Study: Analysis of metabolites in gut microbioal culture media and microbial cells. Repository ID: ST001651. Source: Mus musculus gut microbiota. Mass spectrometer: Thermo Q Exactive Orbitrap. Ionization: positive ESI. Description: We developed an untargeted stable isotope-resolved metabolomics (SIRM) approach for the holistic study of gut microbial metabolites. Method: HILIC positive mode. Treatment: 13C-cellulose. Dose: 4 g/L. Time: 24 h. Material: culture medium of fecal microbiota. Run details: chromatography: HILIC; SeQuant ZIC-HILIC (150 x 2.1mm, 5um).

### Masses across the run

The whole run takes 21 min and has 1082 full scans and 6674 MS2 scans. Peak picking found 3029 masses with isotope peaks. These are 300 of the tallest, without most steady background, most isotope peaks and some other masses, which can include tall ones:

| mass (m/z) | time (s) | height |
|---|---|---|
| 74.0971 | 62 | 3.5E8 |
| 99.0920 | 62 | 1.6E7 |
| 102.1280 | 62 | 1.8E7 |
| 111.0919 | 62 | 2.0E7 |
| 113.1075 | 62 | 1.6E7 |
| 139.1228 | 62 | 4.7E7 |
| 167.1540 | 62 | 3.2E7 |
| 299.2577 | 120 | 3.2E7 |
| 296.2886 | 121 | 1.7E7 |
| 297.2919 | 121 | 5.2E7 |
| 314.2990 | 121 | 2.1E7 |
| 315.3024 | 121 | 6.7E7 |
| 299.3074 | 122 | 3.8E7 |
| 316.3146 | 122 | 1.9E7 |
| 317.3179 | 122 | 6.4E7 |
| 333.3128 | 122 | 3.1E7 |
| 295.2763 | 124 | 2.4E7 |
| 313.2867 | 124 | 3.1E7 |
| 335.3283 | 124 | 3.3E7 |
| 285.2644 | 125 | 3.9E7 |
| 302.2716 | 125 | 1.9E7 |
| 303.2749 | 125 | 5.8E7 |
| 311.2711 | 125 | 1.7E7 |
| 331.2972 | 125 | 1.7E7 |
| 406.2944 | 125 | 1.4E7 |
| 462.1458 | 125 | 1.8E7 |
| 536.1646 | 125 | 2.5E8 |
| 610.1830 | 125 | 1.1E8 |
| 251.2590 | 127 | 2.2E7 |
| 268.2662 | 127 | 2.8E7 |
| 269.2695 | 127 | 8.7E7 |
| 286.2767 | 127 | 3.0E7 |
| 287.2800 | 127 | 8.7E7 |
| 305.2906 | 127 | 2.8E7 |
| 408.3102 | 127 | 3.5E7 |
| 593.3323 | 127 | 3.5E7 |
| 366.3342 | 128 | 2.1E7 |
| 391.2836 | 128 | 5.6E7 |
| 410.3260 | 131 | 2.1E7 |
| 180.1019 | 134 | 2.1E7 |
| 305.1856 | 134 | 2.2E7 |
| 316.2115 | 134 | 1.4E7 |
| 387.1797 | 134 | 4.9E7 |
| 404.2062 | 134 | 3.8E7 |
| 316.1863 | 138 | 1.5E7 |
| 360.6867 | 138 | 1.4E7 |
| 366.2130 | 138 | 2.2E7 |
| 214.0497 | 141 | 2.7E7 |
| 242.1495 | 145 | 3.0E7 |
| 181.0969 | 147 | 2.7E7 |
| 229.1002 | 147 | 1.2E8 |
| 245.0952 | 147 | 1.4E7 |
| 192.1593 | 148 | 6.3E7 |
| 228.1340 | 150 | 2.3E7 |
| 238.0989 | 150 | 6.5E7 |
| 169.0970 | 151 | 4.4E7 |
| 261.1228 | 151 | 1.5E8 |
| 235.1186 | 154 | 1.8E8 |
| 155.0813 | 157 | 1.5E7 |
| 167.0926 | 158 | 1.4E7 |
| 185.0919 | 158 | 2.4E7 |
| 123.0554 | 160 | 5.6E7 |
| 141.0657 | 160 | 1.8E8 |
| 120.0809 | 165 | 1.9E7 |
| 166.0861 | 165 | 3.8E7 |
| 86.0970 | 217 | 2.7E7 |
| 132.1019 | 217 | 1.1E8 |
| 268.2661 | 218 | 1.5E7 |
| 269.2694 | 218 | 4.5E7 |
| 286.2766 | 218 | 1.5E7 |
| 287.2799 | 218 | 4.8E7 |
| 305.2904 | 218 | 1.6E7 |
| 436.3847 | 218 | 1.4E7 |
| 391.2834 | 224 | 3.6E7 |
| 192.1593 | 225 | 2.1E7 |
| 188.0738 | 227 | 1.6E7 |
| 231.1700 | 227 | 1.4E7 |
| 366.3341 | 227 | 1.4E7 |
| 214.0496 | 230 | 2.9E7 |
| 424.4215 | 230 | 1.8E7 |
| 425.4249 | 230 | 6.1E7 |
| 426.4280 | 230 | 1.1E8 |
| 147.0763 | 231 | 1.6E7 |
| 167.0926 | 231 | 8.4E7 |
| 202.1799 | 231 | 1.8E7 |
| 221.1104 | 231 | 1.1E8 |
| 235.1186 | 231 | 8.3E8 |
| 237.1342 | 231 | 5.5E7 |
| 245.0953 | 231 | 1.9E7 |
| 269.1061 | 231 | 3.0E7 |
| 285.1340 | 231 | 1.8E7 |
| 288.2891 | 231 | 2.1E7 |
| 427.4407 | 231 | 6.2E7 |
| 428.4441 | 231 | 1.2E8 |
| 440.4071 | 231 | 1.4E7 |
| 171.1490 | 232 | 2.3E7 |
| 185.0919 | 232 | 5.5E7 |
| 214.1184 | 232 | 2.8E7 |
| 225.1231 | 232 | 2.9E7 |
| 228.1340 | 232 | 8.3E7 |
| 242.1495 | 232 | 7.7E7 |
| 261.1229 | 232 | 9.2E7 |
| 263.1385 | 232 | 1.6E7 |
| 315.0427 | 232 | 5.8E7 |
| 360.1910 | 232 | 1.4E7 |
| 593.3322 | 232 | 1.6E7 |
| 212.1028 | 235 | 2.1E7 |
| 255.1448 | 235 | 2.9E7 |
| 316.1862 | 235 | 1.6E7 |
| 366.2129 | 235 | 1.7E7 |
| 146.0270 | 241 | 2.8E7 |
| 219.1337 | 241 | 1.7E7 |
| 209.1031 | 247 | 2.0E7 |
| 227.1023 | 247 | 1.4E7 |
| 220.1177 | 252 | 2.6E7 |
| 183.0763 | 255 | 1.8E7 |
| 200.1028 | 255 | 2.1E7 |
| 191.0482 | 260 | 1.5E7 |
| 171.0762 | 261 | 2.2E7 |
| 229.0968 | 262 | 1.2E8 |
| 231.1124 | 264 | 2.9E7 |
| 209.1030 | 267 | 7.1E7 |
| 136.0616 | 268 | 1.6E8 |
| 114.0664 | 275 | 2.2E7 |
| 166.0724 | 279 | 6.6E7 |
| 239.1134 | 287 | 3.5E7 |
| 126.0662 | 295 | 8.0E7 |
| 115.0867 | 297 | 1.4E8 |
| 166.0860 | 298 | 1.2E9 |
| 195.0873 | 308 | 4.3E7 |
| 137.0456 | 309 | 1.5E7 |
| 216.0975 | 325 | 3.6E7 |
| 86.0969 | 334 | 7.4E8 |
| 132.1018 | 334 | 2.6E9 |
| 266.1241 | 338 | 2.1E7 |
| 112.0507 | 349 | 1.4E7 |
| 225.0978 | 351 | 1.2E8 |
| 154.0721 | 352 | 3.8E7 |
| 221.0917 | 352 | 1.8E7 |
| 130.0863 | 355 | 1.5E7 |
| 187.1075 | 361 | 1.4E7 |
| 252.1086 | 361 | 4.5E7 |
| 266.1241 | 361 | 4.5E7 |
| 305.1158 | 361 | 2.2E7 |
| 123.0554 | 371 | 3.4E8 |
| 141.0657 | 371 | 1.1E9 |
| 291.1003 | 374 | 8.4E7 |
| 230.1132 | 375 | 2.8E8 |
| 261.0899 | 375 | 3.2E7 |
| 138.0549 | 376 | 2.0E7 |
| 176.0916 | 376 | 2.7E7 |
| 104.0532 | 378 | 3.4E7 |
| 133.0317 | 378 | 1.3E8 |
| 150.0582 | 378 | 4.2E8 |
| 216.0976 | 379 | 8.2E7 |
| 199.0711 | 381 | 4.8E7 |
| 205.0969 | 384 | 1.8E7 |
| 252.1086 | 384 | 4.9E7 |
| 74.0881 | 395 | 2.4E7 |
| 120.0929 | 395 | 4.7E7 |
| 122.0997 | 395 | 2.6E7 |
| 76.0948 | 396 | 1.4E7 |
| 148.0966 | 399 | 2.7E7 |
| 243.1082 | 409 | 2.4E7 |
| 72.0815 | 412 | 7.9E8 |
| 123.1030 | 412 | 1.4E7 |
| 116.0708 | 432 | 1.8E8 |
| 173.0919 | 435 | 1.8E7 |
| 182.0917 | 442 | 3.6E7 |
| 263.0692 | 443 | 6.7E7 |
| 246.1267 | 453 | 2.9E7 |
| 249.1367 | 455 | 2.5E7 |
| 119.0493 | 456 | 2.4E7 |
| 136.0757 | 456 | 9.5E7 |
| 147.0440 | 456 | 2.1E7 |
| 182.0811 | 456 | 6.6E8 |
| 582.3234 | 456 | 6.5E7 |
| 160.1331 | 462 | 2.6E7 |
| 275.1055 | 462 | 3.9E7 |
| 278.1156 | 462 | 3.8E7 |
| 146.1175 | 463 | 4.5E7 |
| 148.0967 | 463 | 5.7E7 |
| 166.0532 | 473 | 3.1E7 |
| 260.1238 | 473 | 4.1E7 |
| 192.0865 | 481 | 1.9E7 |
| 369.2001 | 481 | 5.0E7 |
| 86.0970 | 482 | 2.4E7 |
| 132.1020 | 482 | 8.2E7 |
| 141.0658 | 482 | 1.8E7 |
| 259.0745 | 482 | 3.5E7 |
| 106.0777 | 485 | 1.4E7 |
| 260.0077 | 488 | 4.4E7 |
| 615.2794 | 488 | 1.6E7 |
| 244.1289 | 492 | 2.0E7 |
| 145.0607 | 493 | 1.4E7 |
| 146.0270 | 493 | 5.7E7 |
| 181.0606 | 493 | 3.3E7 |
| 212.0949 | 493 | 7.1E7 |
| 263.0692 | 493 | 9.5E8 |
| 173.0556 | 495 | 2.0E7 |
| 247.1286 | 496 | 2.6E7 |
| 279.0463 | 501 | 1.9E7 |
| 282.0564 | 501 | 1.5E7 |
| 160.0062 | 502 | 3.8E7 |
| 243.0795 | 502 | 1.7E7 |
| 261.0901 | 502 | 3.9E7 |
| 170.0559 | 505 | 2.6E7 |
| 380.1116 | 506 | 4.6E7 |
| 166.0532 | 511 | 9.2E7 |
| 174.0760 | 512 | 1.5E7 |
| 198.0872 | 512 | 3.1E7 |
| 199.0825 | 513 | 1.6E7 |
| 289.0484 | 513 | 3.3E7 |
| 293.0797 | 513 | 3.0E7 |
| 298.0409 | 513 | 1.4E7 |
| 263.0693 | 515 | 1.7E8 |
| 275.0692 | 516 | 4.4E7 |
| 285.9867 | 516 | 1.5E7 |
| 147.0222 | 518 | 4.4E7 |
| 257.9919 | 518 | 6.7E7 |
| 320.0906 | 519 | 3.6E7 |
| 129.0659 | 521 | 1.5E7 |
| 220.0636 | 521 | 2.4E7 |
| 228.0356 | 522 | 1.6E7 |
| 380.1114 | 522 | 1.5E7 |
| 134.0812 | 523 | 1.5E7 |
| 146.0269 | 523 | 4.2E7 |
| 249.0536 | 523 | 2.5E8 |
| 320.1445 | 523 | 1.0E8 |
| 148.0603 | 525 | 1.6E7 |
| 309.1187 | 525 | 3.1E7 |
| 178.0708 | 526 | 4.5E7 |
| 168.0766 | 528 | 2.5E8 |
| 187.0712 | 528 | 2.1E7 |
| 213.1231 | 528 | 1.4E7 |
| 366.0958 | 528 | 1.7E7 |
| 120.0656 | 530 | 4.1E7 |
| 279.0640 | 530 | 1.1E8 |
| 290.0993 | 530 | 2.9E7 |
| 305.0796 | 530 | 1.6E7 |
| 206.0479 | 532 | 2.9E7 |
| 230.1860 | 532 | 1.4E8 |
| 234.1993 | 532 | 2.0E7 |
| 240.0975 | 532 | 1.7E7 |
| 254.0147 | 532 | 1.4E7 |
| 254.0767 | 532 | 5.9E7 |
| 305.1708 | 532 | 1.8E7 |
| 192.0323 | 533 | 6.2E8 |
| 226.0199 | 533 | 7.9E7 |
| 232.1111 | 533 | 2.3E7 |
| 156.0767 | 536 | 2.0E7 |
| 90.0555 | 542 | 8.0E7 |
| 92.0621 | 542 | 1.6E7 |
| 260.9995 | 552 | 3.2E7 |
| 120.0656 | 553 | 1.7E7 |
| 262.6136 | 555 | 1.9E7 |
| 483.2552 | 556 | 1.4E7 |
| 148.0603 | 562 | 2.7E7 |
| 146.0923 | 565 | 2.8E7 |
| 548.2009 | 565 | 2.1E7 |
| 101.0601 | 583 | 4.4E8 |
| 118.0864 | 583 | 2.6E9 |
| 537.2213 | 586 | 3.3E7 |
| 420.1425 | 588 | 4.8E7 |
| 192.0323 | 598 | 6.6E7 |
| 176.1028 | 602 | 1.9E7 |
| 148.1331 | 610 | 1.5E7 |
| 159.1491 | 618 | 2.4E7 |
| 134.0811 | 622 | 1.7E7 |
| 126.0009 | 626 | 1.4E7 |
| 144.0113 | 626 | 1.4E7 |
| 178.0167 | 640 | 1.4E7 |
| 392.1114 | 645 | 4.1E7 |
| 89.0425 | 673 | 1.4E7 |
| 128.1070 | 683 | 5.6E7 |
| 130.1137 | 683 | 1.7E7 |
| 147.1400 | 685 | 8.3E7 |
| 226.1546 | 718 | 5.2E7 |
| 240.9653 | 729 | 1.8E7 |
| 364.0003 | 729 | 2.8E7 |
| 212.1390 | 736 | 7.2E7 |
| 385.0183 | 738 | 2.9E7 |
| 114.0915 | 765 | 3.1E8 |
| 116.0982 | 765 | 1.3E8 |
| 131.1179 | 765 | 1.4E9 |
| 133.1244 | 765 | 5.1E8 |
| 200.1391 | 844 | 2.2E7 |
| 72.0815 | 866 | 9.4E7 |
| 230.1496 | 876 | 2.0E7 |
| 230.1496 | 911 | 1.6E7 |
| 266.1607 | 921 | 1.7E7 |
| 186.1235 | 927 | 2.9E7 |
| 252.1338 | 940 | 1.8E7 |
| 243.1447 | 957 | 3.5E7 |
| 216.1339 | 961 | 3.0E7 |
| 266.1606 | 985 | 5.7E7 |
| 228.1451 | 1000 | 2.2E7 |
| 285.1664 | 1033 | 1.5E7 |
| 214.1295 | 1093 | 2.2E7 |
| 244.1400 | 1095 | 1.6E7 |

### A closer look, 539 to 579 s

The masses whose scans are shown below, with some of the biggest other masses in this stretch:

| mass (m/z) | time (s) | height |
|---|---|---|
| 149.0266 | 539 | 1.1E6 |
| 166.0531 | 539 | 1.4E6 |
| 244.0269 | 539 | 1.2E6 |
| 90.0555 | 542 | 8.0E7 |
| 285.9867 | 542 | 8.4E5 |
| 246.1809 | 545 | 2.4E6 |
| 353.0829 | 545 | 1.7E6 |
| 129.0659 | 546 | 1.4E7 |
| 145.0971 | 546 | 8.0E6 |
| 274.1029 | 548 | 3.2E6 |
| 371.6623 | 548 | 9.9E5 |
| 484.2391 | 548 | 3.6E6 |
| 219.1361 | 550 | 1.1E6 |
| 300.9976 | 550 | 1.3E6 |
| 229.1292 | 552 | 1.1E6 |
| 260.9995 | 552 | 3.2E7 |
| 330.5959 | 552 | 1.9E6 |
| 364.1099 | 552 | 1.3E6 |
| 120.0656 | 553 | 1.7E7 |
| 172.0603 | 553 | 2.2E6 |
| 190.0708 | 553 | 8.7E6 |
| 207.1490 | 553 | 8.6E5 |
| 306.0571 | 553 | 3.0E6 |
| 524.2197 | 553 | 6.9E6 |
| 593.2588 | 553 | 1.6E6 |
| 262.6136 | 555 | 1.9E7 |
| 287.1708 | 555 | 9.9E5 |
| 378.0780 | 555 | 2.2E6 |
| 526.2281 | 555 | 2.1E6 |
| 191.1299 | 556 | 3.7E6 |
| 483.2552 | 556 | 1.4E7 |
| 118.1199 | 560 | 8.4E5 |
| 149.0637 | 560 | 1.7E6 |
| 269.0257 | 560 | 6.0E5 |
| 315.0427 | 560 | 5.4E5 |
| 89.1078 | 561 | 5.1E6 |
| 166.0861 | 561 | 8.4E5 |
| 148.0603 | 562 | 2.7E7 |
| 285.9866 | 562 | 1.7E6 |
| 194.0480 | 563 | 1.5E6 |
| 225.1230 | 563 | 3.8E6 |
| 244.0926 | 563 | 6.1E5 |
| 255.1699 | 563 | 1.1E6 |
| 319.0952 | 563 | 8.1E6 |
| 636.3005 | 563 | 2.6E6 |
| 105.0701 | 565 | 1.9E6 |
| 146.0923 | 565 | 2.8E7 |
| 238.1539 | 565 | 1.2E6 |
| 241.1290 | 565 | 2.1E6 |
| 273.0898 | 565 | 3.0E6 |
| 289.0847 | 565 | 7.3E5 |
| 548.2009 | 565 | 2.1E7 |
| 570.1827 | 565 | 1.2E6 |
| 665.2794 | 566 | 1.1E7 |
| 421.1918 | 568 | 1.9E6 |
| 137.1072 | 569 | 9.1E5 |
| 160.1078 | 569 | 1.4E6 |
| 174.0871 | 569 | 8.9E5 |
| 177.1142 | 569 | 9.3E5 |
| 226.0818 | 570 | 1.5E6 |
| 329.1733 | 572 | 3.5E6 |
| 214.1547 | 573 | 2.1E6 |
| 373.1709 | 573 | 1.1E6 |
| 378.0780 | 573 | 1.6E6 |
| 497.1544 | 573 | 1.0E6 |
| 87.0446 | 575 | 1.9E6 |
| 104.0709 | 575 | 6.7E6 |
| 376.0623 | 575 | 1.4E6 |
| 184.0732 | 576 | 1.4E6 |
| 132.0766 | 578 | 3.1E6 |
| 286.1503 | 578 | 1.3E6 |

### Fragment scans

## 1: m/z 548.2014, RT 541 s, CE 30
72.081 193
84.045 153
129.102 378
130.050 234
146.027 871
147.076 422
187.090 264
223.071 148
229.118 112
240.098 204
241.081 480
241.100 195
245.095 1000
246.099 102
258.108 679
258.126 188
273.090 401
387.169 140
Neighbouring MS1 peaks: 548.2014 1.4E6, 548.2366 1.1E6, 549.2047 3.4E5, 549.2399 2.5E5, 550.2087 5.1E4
Ion C21H34N5O10S+, likely [M+H]+ of C21H33N5O10S; structure open. A better scan would help confirm this.
Peak formulas, by exact mass: 258.126 C11H20N3O2S+ | 241.081 C10H13N2O5+ | 240.098 C10H14N3O4+ | 229.118 C10H17N2O4+ | 223.071 C10H11N2O4+ | 187.090 C8H15N2OS+ | 147.076 C5H11N2O3+ | 146.027 C5H8NO2S+ | 130.050 C5H8NO3+ | 129.102 C6H13N2O+ | 84.045 C4H6NO+ | 72.081 C4H10N+

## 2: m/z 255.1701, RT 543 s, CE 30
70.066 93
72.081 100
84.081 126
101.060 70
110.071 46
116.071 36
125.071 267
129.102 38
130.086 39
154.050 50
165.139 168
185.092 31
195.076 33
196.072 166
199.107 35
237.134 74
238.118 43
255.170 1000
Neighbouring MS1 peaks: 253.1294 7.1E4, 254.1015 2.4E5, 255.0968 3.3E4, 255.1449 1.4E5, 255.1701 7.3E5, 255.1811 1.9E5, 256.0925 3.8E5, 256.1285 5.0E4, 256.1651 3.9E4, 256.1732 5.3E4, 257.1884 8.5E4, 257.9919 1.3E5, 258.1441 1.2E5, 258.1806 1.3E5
Precursor loses C4H8 to 199.107. Fragments with one fitting formula: 165.139 C10H17N2+, 116.071 C5H10NO2+, 84.081 C5H10N+, 72.081 C4H10N+, 70.066 C4H8N+. Commonly read as 84.081 (lysine or pipecolate immonium), 70.066 (proline immonium), though other structures fit. No confident formula. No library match.

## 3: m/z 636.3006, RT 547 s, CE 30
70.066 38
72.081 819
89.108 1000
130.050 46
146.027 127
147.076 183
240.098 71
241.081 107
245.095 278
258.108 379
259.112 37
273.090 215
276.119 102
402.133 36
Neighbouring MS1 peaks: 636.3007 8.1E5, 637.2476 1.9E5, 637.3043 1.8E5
Fragments with one fitting formula: 147.076 C5H11N2O3+, 89.108 C4H13N2+, 72.081 C4H10N+. No confident formula. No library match.

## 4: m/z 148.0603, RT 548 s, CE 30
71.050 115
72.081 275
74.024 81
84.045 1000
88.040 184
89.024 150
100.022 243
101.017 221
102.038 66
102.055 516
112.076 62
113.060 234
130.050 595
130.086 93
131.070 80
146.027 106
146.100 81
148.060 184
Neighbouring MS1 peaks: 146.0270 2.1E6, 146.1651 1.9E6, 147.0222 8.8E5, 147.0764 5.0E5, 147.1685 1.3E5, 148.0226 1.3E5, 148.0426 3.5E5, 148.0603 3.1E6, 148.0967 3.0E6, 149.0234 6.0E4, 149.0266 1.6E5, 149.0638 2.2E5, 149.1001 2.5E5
Ion C5H10NO4+, likely [M+H]+ of C5H9NO4; structure open. The spectrum may be mixed.
Possible structures for C5H9NO4 [M+H]+ (probability): glutamic acid, NC(CCC(=O)O)C(=O)O 0.13 | threo-beta-Methylaspartic acid, CC(C(=O)O)C(N)C(=O)O 0.13 | 4-Hydroxyglutamate semialdehyde, NC(CC(O)C=O)C(=O)O 0.08 | other 0.66
Peak formulas, by exact mass: 148.060 C5H10NO4+ precursor | 130.050 C5H8NO3+ (loss of H2O) | 102.055 C4H8NO2+ (loss of CH2O2) | 89.024 C3H5O3+ (loss of C2H5NO) | 88.040 C3H6NO2+ (loss of C2H4O2) | 84.045 C4H6NO+ (loss of CH2O2 + H2O) | 74.024 C2H4NO2+ (loss of C3H6O2) | 71.050 C4H7O+ (loss of CH3NO3)

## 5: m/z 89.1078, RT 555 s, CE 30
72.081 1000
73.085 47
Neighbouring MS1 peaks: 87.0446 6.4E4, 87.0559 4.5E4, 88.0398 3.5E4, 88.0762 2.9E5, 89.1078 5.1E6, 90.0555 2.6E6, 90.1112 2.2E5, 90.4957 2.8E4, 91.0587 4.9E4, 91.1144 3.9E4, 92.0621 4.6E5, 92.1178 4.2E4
Ion C4H13N2+, likely [M+H]+ of C4H12N2; structure open.
Possible structures for C4H12N2 [M+H]+ (probability): Putrescine, NCCCCN 0.11 | 1,1-Dimethylethylenediamine, CN(C)CCN 0.05 | N-Ethylethylenediamine, CCNCCN 0.03 | other 0.81
Peak formulas, by exact mass: 72.081 C4H10N+ (loss of NH3)

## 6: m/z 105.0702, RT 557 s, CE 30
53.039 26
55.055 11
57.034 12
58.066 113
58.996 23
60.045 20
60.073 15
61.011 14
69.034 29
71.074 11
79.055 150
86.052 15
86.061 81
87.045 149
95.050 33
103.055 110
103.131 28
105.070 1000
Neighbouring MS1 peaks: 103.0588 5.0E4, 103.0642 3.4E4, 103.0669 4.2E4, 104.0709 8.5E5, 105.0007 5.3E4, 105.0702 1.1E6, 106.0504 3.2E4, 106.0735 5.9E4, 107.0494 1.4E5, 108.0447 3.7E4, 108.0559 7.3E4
Tentative composition C8H9+.

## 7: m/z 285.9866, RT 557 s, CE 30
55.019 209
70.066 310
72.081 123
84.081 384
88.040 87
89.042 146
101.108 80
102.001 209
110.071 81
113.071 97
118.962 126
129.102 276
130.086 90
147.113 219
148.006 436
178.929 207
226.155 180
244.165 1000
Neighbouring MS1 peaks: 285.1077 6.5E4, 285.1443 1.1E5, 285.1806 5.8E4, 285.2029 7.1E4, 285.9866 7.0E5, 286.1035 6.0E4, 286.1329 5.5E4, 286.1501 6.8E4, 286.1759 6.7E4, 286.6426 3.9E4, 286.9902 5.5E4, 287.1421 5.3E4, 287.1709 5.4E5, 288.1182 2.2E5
Fragments with one fitting formula: 88.040 C3H6NO2+, 84.081 C5H10N+, 72.081 C4H10N+, 70.066 C4H8N+, 55.019 C3H3O+. Commonly read as 84.081 (lysine or pipecolate immonium), 70.066 (proline immonium), though other structures fit. No confident formula. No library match.

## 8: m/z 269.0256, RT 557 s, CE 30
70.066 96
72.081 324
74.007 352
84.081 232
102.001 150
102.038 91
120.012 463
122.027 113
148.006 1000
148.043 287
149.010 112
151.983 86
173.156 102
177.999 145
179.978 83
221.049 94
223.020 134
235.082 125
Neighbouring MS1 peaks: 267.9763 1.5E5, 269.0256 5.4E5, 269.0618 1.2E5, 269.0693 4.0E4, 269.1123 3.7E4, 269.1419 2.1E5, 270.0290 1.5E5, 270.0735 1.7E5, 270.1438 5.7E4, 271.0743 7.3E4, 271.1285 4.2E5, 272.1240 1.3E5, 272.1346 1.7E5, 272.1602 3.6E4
Precursor loses CH2O2 to 223.020. No confident formula. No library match.

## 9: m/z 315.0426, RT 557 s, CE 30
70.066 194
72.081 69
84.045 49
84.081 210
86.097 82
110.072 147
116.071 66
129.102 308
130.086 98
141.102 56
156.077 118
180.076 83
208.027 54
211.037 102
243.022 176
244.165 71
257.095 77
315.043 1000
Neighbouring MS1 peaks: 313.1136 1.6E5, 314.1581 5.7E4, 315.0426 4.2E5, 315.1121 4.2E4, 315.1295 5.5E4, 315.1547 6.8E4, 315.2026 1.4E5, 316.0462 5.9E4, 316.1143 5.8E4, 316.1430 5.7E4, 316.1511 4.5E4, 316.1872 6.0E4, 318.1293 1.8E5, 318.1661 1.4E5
Fragments with one fitting formula: 86.097 C5H12N+, 84.081 C5H10N+, 84.045 C4H6NO+, 72.081 C4H10N+, 70.066 C4H8N+. Commonly read as 86.097 (leucine or isoleucine immonium), 84.081 (lysine or pipecolate immonium), 84.045 (glutamate or glutamine fragment), though other structures fit. No confident formula. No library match.

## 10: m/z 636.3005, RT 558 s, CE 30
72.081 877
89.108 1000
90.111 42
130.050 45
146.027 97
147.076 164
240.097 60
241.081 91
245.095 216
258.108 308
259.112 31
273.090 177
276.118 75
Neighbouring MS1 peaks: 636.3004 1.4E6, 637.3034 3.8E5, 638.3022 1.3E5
Fragments with one fitting formula: 147.076 C5H11N2O3+, 89.108 C4H13N2+, 72.081 C4H10N+. No confident formula. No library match.

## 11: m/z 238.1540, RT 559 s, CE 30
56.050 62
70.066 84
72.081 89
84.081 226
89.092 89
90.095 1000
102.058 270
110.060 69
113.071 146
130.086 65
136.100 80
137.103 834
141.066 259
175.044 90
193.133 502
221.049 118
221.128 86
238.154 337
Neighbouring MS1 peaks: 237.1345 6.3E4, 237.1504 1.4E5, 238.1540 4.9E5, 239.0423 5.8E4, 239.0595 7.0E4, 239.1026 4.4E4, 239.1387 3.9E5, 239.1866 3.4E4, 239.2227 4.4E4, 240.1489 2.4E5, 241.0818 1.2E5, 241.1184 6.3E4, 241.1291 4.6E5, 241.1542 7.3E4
Tentative composition C12H20N3O2+. The call may need more than this one scan. Some main peaks are unassigned, so the spectrum may be mixed.

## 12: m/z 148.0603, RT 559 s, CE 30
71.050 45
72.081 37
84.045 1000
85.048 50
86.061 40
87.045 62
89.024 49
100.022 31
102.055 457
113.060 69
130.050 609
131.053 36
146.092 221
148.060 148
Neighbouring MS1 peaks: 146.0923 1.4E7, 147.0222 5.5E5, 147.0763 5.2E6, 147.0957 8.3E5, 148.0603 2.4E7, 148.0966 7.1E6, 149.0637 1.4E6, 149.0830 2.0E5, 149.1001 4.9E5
Best structure, with high confidence: glutamic acid, NC(CCC(=O)O)C(=O)O (C5H9NO4, [M+H]+).
Possible structures for C5H9NO4 [M+H]+ (probability): glutamic acid, NC(CCC(=O)O)C(=O)O 0.91 | other 0.09
Peak formulas, by exact mass: 148.060 C5H10NO4+ precursor | 130.050 C5H8NO3+ (loss of H2O) | 102.055 C4H8NO2+ (loss of CH2O2) | 89.024 C3H5O3+ (loss of C2H5NO) | 87.045 C4H7O2+ (loss of CH3NO2) | 86.061 C4H8NO+ (loss of CH2O3) | 84.045 C4H6NO+ (loss of CH2O2 + H2O) | 71.050 C4H7O+ (loss of CH3NO3)

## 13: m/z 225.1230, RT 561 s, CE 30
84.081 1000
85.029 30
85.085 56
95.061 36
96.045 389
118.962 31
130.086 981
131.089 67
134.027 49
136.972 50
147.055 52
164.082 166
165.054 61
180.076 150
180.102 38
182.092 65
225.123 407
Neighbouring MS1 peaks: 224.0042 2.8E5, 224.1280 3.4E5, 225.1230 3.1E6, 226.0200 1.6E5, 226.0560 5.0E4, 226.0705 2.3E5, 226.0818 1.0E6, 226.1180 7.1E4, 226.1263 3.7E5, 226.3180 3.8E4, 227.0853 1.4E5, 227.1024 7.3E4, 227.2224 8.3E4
Tentative composition C11H17N2O3+.
Peak formulas, by exact mass: 225.123 C11H17N2O3+ precursor | 165.054 C9H9O3+ (loss of C2H8N2) | 147.055 C8H7N2O+ | 130.086 C6H12NO2+ (loss of C5H5NO) | 96.045 C5H6NO+ | 84.081 C5H10N+

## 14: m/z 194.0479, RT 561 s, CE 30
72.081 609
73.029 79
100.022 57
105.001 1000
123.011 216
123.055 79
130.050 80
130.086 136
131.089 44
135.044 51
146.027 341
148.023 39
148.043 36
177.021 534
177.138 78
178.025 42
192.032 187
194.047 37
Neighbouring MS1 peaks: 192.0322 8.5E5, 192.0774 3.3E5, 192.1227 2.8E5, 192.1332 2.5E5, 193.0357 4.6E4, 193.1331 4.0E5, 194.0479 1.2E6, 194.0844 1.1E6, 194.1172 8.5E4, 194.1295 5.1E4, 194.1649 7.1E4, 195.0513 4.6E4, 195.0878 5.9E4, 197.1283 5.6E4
[M+H]+ of C6H11NO4S; best candidate, uncertain: S-(2-Carboxyethyl)-L-cysteine, NC(CSCCC(=O)O)C(=O)O. The spectrum may be mixed.
Possible structures for C6H11NO4S [M+H]+ (probability): S-(2-Carboxyethyl)-L-cysteine, NC(CSCCC(=O)O)C(=O)O 0.56 | other 0.44
Peak formulas, by exact mass: 194.047 C6H12NO4S+ precursor | 177.021 C6H9O4S+ (loss of NH3) | 146.027 C5H8NO2S+ (loss of CH4O2) | 130.086 C6H12NO2+ (loss of O2S) | 130.050 C5H8NO3+ (loss of CH4OS) | 123.011 C3H7O3S+ (loss of C3H5NO) | 105.001 C3H5O2S+ (loss of C3H7NO2) | 100.022 C4H6NS+ (loss of C2H6O4) | 73.029 C3H5O2+ | 72.081 C4H10N+

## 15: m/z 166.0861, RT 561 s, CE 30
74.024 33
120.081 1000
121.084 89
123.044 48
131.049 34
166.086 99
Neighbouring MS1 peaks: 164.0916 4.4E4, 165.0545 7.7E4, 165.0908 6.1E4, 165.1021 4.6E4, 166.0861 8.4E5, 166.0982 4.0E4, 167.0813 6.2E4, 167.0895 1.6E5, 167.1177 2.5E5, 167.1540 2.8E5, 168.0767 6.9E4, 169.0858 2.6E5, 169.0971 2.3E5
Level 2: Phenylalanine | C9H11NO2 | [M+H]+ | c1cccc(CC(N)C(=O)O)c1.
Peak formulas, by exact mass: 166.086 C9H12NO2+ precursor | 131.049 C9H7O+ (loss of H2O + NH3) | 120.081 C8H10N+ (loss of CH2O2)

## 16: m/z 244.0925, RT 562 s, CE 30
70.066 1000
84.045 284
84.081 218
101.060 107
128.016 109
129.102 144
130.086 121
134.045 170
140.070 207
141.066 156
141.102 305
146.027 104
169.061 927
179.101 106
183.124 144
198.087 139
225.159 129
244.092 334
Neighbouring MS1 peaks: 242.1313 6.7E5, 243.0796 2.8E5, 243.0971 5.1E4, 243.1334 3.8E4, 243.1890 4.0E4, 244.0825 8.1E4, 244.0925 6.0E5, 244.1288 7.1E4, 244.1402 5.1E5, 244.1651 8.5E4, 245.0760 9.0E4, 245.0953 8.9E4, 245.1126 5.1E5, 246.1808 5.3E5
Composition C9H14N3O5+; not identified further.
Peak formulas, by exact mass: 244.092 C9H14N3O5+ precursor | 198.087 C8H12N3O3+ (loss of CH2O2) | 169.061 C7H9N2O3+ (loss of C2H5NO2) | 141.102 C7H13N2O+ | 141.066 C6H9N2O2+ | 140.070 C7H10NO2+ | 134.045 C4H8NO4+ | 130.086 C6H12NO2+ | 129.102 C6H13N2O+ | 101.060 C5H9O2+ | 84.081 C5H10N+ | 84.045 C4H6NO+ | 70.066 C4H8N+

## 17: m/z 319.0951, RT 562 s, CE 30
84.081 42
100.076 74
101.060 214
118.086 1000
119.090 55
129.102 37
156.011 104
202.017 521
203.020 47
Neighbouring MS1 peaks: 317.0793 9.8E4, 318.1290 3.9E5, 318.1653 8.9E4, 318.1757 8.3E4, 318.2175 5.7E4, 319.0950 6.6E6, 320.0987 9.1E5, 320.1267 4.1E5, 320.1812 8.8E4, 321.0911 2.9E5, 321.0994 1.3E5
Tentative composition C12H19N2O6S+.
Peak formulas, by exact mass: 202.017 C7H8NO4S+ | 156.011 C6H6NO2S+ | 118.086 C5H12NO2+ | 101.060 C5H9O2+ | 100.076 C5H10NO+ | 84.081 C5H10N+

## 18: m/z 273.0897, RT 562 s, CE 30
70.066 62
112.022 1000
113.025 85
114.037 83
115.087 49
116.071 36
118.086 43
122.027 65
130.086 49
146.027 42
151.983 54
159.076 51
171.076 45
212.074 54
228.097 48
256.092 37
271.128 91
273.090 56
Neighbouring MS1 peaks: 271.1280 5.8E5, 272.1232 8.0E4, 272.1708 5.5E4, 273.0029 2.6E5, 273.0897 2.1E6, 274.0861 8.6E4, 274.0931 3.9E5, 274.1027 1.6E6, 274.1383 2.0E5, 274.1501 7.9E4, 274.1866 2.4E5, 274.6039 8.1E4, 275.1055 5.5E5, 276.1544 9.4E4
Fragments with one fitting formula: 159.076 C6H11N2O3+, 70.066 C4H8N+. Formula candidates: C11H17N2O4S+ 0.44. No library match.

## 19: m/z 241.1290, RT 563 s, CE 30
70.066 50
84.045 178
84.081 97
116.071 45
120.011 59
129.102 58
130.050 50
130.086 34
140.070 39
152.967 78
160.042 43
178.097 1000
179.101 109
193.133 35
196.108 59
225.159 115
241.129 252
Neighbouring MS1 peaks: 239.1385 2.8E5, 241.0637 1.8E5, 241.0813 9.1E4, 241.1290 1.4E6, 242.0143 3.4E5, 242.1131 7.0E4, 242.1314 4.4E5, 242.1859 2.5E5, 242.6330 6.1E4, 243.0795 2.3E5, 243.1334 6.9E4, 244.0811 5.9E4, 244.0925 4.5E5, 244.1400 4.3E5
Fragments with one fitting formula: 84.081 C5H10N+, 84.045 C4H6NO+. Commonly read as 84.045 (glutamate or glutamine fragment), though other structures fit. No confident formula. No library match.

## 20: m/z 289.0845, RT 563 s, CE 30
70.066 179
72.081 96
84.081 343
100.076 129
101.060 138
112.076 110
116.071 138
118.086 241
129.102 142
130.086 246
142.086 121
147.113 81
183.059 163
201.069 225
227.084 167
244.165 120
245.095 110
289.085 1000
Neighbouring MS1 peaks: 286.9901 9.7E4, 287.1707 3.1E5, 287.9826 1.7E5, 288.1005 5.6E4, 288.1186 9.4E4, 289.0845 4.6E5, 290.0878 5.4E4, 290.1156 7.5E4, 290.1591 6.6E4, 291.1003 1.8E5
Precursor loses CO2 to 245.095. Fragments with one fitting formula: 147.113 C6H15N2O2+, 118.086 C5H12NO2+, 116.071 C5H10NO2+, 84.081 C5H10N+, 72.081 C4H10N+, 70.066 C4H8N+. Commonly read as 84.081 (lysine or pipecolate immonium), 70.066 (proline immonium), though other structures fit. Formula candidates: C11H17N2O5S+ 0.46. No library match.

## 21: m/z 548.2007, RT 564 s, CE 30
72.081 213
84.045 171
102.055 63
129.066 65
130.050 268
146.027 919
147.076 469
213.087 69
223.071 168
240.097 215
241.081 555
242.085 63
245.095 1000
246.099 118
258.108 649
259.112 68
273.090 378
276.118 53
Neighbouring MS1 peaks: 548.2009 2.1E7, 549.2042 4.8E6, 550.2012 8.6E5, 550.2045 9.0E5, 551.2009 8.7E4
Tentative composition C21H34N5O10S+.
Peak formulas, by exact mass: 245.095 C10H17N2O3S+ | 241.081 C10H13N2O5+ | 223.071 C10H11N2O4+ | 213.087 C9H13N2O4+ | 147.076 C5H11N2O3+ | 146.027 C5H8NO2S+ | 130.050 C5H8NO3+ | 129.066 C5H9N2O2+ | 102.055 C4H8NO2+ | 84.045 C4H6NO+ | 72.081 C4H10N+

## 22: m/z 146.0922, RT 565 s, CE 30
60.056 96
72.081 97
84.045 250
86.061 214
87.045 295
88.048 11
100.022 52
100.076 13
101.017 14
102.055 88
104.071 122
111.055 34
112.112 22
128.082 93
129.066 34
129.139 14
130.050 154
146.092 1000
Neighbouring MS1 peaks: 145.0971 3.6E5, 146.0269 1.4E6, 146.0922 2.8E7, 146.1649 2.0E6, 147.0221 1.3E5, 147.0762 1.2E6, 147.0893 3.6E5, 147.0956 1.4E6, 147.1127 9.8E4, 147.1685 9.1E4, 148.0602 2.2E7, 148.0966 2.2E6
Formula C5H11N3O2, ion [M+H]+. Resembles 4-guanidinobutanoic acid (NC(N)=NCCCC(=O)O) but not peak for peak; possibly an isomer.
Peak formulas, by exact mass: 146.092 C5H12N3O2+ precursor | 129.066 C5H9N2O2+ (loss of NH3) | 128.082 C5H10N3O+ (loss of H2O) | 111.055 C5H7N2O+ (loss of H2O + NH3) | 104.071 C4H10NO2+ (loss of CH2N2) | 87.045 C4H7O2+ (loss of CH5N3) | 86.061 C4H8NO+ (loss of CH4N2O) | 72.081 C4H10N+ (loss of CH2N2O2)

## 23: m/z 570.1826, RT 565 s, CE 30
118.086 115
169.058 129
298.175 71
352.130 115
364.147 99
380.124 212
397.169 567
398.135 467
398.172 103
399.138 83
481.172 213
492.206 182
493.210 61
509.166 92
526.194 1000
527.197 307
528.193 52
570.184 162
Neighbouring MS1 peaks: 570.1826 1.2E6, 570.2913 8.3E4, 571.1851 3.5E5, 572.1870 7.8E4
This mass peaks at the same time as that of scan 1, and the two masses fit one molecule, C21H33N5O10S, as [M+H]+ there and [M+Na]+ here. The ion is then C21H33N5NaO10S+.
Peak formulas, by exact mass: 570.184 C21H33N5NaO10S+ precursor | 526.194 C20H33N5NaO8S+ (loss of CO2) | 509.166 C20H30N4NaO8S+ (loss of CH3NO2) | 492.206 C20H31N5NaO8+ (loss of CH2O2S) | 481.172 C19H30N4NaO7S+ (loss of C2H3NO3) | 169.058 C5H10N2NaO3+ | 118.086 C5H12NO2+

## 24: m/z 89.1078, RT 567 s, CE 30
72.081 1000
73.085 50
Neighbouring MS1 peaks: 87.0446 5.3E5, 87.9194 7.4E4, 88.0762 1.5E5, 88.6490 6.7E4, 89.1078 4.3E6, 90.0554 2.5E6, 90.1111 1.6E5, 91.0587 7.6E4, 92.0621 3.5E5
Ion C4H13N2+, likely [M+H]+ of C4H12N2; structure open.
Possible structures for C4H12N2 [M+H]+ (probability): Putrescine, NCCCCN 0.45 | other 0.55
Peak formulas, by exact mass: 72.081 C4H10N+ (loss of NH3)

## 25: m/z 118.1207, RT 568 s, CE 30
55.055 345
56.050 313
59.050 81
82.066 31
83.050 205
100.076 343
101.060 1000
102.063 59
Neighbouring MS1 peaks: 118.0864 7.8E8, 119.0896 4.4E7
No confident formula. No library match. The spectrum may be mixed.

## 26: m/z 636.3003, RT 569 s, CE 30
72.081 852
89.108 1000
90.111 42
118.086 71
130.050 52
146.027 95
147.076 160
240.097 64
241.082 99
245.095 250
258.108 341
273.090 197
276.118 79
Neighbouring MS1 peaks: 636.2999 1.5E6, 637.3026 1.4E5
Fragments with one fitting formula: 147.076 C5H11N2O3+, 130.050 C5H8NO3+, 118.086 C5H12NO2+, 89.108 C4H13N2+, 72.081 C4H10N+. No confident formula. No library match.

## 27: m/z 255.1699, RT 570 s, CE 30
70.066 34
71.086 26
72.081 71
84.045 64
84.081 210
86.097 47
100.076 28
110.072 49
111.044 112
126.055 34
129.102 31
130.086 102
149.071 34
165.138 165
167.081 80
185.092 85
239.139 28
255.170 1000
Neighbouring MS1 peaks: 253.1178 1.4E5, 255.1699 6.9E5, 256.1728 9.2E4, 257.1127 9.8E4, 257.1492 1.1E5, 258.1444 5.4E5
C13H23N2O3+ fits the precursor's mass; [M+H]+ of C13H22N2O3. Structure not assigned.
Peak formulas, by exact mass: 255.170 C13H23N2O3+ precursor | 239.139 C12H19N2O3+ (loss of CH4) | 185.092 C8H13N2O3+ (loss of C5H10) | 167.081 C8H11N2O2+ (loss of C5H12O) | 165.138 C10H17N2+ (loss of C3H6O3) | 130.086 C6H12NO2+ | 129.102 C6H13N2O+ | 126.055 C6H8NO2+ | 111.044 C6H7O2+ | 100.076 C5H10NO+ | 86.097 C5H12N+ | 84.081 C5H10N+ | 84.045 C4H6NO+ | 72.081 C4H10N+ | 71.086 C5H11+ | 70.066 C4H8N+

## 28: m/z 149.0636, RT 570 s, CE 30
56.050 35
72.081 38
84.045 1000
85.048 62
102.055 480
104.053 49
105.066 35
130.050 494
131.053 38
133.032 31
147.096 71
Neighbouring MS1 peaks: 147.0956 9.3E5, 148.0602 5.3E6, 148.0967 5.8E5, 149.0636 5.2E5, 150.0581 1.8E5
Composition C5H10NO4+; not identified further. The selected precursor is its M+1 isotope peak.

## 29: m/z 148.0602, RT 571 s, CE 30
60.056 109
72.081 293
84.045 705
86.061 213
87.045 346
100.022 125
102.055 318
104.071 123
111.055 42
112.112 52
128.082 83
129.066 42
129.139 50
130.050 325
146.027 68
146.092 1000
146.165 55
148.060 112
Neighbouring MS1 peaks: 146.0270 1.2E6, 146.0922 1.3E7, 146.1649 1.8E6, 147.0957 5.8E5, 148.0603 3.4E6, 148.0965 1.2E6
Composition C5H10NO4+; not identified further.
Possible structures for C5H9NO4 [M+H]+ (probability): glutamic acid, NC(CCC(=O)O)C(=O)O 0.25 | threo-beta-Methylaspartic acid, CC(C(=O)O)C(N)C(=O)O 0.15 | 4-Hydroxyglutamate semialdehyde, NC(CC(O)C=O)C(=O)O 0.08 | other 0.52
Peak formulas, by exact mass: 148.060 C5H10NO4+ precursor | 130.050 C5H8NO3+ (loss of H2O) | 104.071 C4H10NO2+ (loss of CO2) | 102.055 C4H8NO2+ (loss of CH2O2) | 87.045 C4H7O2+ (loss of CH3NO2) | 86.061 C4H8NO+ (loss of CH2O3) | 84.045 C4H6NO+ (loss of CH2O2 + H2O)

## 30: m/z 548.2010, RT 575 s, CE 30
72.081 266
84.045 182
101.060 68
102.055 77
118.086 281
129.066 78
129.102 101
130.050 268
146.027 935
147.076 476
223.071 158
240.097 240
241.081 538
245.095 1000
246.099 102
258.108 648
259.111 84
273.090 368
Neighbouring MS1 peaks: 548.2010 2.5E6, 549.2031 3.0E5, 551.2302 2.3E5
Tentative composition C21H34N5O10S+.
Peak formulas, by exact mass: 273.090 C11H17N2O4S+ | 245.095 C10H17N2O3S+ | 241.081 C10H13N2O5+ | 240.097 C10H14N3O4+ | 223.071 C10H11N2O4+ | 147.076 C5H11N2O3+ | 146.027 C5H8NO2S+ | 130.050 C5H8NO3+ | 129.102 C6H13N2O+ | 129.066 C5H9N2O2+ | 118.086 C5H12NO2+ | 102.055 C4H8NO2+ | 101.060 C5H9O2+ | 84.045 C4H6NO+ | 72.081 C4H10N+

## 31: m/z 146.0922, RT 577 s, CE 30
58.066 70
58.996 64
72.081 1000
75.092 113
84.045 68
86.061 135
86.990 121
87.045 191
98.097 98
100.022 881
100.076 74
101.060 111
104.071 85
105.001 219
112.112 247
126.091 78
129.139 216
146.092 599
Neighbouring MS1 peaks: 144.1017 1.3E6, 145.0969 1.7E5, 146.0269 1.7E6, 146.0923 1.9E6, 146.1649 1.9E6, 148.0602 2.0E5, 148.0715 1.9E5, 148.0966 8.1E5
Ion C5H12N3O2+, likely [M+H]+ of C5H11N3O2; structure open. The spectrum may be mixed.

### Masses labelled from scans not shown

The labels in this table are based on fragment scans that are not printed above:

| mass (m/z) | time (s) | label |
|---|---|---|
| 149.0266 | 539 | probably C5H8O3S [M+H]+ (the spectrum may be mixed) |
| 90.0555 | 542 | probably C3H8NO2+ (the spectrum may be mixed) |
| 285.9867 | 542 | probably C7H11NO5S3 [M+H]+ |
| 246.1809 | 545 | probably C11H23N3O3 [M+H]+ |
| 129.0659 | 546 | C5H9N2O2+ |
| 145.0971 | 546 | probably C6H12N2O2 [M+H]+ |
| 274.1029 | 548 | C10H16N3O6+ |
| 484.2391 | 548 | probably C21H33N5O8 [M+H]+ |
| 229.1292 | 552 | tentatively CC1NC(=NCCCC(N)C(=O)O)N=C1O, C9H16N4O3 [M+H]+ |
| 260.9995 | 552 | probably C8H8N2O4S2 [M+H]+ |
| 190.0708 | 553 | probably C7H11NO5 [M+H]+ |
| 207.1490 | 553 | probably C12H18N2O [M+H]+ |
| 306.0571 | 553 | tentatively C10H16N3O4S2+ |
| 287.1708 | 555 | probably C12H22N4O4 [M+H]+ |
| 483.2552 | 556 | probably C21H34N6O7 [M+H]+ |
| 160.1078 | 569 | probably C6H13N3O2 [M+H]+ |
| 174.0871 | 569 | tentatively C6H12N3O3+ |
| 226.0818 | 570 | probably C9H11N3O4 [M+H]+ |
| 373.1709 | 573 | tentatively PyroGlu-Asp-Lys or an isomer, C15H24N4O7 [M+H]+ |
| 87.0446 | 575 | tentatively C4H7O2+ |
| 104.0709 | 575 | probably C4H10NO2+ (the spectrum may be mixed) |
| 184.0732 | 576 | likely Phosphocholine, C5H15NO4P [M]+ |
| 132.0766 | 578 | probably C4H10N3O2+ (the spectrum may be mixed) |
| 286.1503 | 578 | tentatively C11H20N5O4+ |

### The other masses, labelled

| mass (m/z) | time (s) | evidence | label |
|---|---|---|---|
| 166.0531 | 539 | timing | probably [M+NH4]+ of the molecule that gives 149.0266 (C5H8O3S) |
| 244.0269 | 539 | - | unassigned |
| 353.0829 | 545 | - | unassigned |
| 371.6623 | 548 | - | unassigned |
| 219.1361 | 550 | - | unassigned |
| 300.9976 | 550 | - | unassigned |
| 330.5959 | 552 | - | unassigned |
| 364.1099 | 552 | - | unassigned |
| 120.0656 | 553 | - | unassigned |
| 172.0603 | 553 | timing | probably [M+H-H2O]+ of the molecule that gives 190.0708 (C7H11NO5) |
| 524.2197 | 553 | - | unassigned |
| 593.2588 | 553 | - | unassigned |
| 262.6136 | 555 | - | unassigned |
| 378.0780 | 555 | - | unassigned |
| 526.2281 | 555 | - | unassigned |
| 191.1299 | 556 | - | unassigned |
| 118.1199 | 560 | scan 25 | unassigned |
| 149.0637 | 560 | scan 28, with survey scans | probably an isotope peak of 148.0603 |
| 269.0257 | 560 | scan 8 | unassigned |
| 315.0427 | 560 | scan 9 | unassigned |
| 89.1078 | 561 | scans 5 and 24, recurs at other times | probably C4H12N2 [M+H]+ (perhaps background, or a peak's tail) |
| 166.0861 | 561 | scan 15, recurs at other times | putatively Phenylalanine, C9H11NO2 [M+H]+ (perhaps background, or a peak's tail) |
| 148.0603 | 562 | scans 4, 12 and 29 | glutamic acid, C5H9NO4 [M+H]+ |
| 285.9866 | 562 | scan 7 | unassigned |
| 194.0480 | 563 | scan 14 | tentatively S-(2-Carboxyethyl)-L-cysteine, C6H11NO4S [M+H]+ (the spectrum may be mixed) |
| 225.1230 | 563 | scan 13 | tentatively C11H17N2O3+ |
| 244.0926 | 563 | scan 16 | C9H14N3O5+ |
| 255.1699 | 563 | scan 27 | probably C13H22N2O3 [M+H]+ |
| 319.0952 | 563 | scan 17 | tentatively C12H19N2O6S+ |
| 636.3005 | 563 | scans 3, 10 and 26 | unassigned |
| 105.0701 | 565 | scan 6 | tentatively C8H9+ |
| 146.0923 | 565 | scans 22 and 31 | tentatively 4-guanidinobutanoic acid or an isomer, C5H11N3O2 [M+H]+ |
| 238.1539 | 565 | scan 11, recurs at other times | tentatively C12H20N3O2+ (the spectrum may be mixed) (perhaps background, or a peak's tail) |
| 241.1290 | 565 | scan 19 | unassigned |
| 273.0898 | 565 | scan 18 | unassigned |
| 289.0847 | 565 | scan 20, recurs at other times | unassigned (perhaps background, or a peak's tail) |
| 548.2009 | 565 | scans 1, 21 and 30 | probably C21H33N5O10S [M+H]+ |
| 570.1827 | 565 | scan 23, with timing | probably [M+Na]+ of the molecule that gives 548.2009 (C21H33N5O10S) |
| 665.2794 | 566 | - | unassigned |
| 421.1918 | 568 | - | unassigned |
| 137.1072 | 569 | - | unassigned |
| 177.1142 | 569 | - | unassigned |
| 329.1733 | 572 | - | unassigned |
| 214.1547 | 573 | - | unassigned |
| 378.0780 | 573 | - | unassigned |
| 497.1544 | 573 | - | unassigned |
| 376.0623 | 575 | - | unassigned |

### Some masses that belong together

- At 539 s, 2 masses probably come from one molecule, C5H8O3S: 149.0266 [M+H]+ and 166.0531 [M+NH4]+.
- At 553 s, 2 masses probably come from one molecule, C7H11NO5: 190.0708 [M+H]+ and 172.0603 [M+H-H2O]+.
- At 565 s, 2 masses probably come from one molecule, C21H33N5O10S: 548.2009 [M+H]+ and 570.1827 [M+Na]+.